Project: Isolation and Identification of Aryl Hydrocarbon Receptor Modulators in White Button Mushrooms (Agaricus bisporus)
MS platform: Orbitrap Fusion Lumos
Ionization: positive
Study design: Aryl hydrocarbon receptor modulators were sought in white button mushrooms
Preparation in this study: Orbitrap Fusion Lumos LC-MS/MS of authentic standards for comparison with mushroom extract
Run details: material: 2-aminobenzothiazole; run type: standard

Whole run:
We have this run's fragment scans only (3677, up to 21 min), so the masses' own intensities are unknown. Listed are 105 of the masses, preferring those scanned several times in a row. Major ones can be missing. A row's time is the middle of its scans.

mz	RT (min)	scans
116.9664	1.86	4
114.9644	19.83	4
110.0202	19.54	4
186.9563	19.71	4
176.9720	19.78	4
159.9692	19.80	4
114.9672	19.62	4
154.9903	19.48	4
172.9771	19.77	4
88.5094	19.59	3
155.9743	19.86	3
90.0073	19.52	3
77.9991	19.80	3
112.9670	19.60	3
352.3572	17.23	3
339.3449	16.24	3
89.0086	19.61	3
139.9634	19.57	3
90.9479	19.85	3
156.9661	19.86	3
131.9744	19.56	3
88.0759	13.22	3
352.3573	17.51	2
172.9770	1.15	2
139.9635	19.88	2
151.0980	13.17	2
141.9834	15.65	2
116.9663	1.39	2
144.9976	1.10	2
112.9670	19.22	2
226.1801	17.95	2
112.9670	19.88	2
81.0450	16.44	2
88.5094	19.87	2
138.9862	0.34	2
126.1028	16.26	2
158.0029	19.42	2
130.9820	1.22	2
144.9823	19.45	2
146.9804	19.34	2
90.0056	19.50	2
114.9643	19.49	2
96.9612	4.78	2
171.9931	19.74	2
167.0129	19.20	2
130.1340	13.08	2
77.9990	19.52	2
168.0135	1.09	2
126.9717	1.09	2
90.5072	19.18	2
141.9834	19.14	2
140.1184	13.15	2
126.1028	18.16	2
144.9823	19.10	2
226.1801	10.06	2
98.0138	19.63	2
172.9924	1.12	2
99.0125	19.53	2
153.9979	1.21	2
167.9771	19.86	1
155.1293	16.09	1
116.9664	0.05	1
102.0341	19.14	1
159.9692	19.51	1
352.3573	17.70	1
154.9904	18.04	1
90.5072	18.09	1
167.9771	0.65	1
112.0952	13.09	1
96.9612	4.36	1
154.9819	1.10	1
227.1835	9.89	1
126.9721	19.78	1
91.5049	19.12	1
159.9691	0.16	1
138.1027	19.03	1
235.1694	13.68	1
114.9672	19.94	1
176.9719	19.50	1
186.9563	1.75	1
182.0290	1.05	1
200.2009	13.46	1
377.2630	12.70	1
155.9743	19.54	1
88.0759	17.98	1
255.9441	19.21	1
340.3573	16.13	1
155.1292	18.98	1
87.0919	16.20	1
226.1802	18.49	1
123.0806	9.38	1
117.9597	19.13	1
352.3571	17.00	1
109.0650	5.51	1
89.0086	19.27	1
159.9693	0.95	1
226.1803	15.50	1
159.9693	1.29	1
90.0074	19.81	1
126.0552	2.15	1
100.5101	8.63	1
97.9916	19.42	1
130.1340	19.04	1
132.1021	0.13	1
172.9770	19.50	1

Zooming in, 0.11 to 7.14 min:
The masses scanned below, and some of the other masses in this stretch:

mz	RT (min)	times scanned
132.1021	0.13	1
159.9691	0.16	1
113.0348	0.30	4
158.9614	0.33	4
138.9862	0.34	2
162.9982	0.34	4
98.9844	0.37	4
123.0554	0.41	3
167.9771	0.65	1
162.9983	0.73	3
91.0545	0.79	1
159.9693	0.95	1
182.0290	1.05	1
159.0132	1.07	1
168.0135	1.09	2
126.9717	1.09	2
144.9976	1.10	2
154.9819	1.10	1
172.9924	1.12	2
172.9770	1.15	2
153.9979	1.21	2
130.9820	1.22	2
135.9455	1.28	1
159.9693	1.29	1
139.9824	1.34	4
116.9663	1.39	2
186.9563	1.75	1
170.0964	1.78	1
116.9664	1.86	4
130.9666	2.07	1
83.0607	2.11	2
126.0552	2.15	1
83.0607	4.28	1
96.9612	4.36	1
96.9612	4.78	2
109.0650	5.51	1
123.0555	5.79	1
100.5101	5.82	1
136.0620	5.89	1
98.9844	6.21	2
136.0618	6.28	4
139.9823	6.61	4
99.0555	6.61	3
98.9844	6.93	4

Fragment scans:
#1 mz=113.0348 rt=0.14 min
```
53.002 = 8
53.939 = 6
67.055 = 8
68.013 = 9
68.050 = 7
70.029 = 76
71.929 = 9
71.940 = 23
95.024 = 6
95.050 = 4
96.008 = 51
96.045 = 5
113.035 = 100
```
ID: [M+H]+ of C4H4N2O2, probably Uracil, O=c1cc[nH]c(=O)[nH]1. Class: Diazines.
Peaks: m/z 113.035 C4H5N2O2+ precursor | m/z 96.008 C4H2NO2+ (NH3 lost) | m/z 95.024 C4H3N2O+ (H2O lost) | m/z 70.029 C3H4NO+ (HNCO lost) | m/z 68.013 C3H2NO+ (CH3NO lost) | m/z 53.002 C3HO+ (CH4N2O lost)
Structure candidates for C4H4N2O2 [M+H]+, most likely first: Uracil, O=c1cc[nH]c(=O)[nH]1: 0.72 | 4-iminooxazin-3-one, N=c1cco[nH]c1=O: 0.04 | not listed: 0.24

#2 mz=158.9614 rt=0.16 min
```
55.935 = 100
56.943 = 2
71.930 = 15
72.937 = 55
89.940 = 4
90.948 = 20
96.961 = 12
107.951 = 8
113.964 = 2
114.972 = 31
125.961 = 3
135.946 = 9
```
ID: Reads as salt cluster ion.

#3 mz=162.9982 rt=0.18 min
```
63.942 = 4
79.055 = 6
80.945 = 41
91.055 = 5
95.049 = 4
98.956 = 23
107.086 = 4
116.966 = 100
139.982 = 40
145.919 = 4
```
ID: Reads as inorganic or metal-containing ion.

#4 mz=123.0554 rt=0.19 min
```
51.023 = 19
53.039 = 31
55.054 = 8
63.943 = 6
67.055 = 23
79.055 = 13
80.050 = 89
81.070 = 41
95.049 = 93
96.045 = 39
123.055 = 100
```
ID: The ion is C6H7N2O+.
Peaks: m/z 123.055 C6H7N2O+ precursor | m/z 96.045 C5H6NO+ (HCN lost) | m/z 80.050 C5H6N+ (HNCO lost) | m/z 67.055 C5H7+ (CN2O lost) | m/z 55.054 C4H7+ (C2N2O lost) | m/z 53.039 C4H5+ (C2H2N2O lost) | m/z 51.023 C4H3+ (C2H4N2O lost)

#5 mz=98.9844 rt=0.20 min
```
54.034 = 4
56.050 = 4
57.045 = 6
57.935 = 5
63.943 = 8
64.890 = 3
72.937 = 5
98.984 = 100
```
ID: Reads as inorganic or metal-containing ion. A better scan would help confirm this.

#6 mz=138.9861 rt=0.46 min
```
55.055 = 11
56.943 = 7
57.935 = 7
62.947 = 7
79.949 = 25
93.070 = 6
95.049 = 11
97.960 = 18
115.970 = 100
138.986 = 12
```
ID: Reads as inorganic or metal-containing ion.

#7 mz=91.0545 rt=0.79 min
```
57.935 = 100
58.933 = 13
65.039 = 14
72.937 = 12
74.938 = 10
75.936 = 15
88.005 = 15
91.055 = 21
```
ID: Tentative composition C7H7+. This spectrum alone may not be enough to confirm it. Much of the strong signal is not assigned to this ion.

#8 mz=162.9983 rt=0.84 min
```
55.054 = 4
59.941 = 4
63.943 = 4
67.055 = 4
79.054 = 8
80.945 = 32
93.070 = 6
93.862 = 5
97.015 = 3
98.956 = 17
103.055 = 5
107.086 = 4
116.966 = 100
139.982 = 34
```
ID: Reads as inorganic or metal-containing ion.

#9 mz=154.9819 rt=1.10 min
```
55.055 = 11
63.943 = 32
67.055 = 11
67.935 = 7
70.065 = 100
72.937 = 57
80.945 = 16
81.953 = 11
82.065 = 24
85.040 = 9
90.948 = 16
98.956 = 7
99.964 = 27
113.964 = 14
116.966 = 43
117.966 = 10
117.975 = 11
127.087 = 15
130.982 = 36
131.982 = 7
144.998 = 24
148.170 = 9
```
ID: Reads as inorganic or metal-containing ion.

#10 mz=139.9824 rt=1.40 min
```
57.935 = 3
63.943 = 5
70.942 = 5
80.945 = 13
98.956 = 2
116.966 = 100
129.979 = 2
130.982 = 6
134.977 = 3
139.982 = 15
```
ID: Reads as inorganic or metal-containing ion.

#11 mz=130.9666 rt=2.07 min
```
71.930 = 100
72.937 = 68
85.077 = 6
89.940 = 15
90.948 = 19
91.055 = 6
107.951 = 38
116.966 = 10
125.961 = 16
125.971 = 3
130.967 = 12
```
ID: Reads as inorganic or metal-containing ion.

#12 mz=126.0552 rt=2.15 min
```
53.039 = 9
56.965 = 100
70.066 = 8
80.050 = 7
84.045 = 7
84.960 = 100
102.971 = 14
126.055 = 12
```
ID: The ion is C6H8NO2+. Much of the strong signal is not assigned to this ion.

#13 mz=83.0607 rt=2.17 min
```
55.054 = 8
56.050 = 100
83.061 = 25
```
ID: Ion C4H7N2+, likely [M+H]+ of C4H6N2; structure open. A better scan would help confirm this.
Peaks: m/z 83.061 C4H7N2+ precursor | m/z 56.050 C3H6N+ (HCN lost)
Structure candidates for C4H6N2 [M+H]+, most likely first: Fomepizole, Cc1cn[nH]c1: 0.28 | 1-Methylimidazole, Cn1ccnc1: 0.04 | 2-Methylimidazole, Cc1ncc[nH]1: 0.03 | not listed: 0.65

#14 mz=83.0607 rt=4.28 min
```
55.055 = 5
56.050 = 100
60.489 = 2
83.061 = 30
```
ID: The ion is C4H7N2+. Another ion of the same compound would help confirm this.
Peaks: m/z 83.061 C4H7N2+ precursor | m/z 56.050 C3H6N+ (HCN lost)

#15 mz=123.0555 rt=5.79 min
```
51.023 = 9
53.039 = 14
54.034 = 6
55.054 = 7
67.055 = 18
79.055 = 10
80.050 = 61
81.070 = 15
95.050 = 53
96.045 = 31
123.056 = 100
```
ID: [M+H]+ of C6H6N2O, probably Nicotinamide, NC(=O)c1cccnc1. Class: Pyridines and derivatives.
Peaks: m/z 123.056 C6H7N2O+ precursor | m/z 96.045 C5H6NO+ (HCN lost) | m/z 80.050 C5H6N+ (HNCO lost) | m/z 67.055 C5H7+ (CN2O lost) | m/z 55.054 C4H7+ (C2N2O lost) | m/z 54.034 C3H4N+ (C3H3NO lost) | m/z 53.039 C4H5+ (C2H2N2O lost) | m/z 51.023 C4H3+ (C2H4N2O lost)
Structure candidates for C6H6N2O [M+H]+, most likely first: Nicotinamide, NC(=O)c1cccnc1: 0.81 | not listed: 0.19

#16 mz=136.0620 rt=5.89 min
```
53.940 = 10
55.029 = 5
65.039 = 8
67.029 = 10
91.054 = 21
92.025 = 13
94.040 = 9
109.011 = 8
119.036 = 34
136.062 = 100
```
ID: Precursor loses NH3 to 119.036. By mass alone: 119.036 C5H3N4+, 94.040 C4H4N3+, 92.025 C4H2N3+, 91.054 C7H7+, 67.029 C3H3N2+, 65.039 C5H5+, 55.029 C2H3N2+. Often a marker: 91.054 (benzyl or tropylium); isomers are possible.

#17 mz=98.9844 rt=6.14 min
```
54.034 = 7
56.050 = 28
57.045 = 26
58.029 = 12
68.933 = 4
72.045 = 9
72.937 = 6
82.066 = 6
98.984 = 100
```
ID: No annotation.

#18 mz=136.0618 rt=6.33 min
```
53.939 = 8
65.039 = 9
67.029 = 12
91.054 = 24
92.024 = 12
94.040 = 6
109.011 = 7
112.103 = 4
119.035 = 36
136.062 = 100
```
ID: Precursor loses NH3 to 119.035. By mass alone: 119.035 C5H3N4+, 94.040 C4H4N3+, 92.024 C4H2N3+, 91.054 C7H7+, 67.029 C3H3N2+, 65.039 C5H5+. Often a marker: 91.054 (benzyl or tropylium); isomers are possible.

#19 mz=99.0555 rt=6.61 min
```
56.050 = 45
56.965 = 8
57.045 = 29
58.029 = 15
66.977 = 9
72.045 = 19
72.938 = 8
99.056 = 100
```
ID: Tentative composition C4H7N2O+.
Peaks: m/z 99.056 C4H7N2O+ precursor | m/z 72.045 C3H6NO+ (HCN lost) | m/z 58.029 C2H4NO+ (C2H3N lost) | m/z 57.045 C2H5N2+ (C2H2O lost) | m/z 56.050 C3H6N+ (HNCO lost)

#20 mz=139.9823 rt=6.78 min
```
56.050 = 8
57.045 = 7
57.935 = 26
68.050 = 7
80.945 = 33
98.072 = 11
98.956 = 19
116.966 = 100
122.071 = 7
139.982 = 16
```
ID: Reads as inorganic or metal-containing ion.

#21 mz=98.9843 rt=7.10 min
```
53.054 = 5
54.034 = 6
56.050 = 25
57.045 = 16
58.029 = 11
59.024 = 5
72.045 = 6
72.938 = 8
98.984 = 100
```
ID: Unassigned.

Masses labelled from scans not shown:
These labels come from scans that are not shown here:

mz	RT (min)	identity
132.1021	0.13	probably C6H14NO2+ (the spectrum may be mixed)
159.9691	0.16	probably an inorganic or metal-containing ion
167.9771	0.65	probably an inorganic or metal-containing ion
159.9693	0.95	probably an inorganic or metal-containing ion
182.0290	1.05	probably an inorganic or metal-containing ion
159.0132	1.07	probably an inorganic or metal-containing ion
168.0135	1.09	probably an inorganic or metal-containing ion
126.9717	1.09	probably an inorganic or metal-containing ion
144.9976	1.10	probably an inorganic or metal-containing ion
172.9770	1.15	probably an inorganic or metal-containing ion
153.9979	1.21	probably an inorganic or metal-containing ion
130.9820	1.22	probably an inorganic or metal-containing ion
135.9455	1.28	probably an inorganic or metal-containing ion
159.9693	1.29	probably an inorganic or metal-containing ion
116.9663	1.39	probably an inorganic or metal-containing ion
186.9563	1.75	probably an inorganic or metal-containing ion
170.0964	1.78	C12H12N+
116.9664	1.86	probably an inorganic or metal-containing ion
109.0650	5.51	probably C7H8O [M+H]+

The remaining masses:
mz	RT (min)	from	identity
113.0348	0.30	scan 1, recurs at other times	likely Uracil, C4H4N2O2 [M+H]+ (perhaps background, or a peak's tail)
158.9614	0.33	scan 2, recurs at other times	probably a salt cluster ion (perhaps background, or a peak's tail)
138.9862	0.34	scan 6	probably an inorganic or metal-containing ion
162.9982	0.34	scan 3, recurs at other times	probably an inorganic or metal-containing ion (perhaps background, or a peak's tail)
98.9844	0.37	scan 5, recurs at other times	probably an inorganic or metal-containing ion (perhaps background, or a peak's tail)
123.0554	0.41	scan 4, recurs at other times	C6H7N2O+ (perhaps background, or a peak's tail)
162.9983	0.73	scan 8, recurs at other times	probably an inorganic or metal-containing ion (perhaps background, or a peak's tail)
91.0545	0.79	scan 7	tentatively C7H7+ (the spectrum may be mixed)
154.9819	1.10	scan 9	probably an inorganic or metal-containing ion
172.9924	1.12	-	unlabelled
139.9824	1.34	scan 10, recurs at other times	probably an inorganic or metal-containing ion (perhaps background, or a peak's tail)
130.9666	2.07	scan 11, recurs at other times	probably an inorganic or metal-containing ion (perhaps background, or a peak's tail)
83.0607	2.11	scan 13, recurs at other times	probably C4H6N2 [M+H]+ (perhaps background, or a peak's tail)
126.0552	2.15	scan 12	probably C6H8NO2+ (the spectrum may be mixed)
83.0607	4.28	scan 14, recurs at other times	probably C4H7N2+ (perhaps background, or a peak's tail)
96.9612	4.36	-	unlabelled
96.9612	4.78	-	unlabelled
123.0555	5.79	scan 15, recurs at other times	likely Nicotinamide, C6H6N2O [M+H]+ (perhaps background, or a peak's tail)
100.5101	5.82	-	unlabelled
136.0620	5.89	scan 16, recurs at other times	unlabelled (perhaps background, or a peak's tail)
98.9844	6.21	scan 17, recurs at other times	unlabelled (perhaps background, or a peak's tail)
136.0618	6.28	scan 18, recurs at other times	unlabelled (perhaps background, or a peak's tail)
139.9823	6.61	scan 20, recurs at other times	probably an inorganic or metal-containing ion (perhaps background, or a peak's tail)
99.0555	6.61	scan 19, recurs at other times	tentatively C4H7N2O+ (perhaps background, or a peak's tail)
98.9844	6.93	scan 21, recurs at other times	unlabelled (perhaps background, or a peak's tail)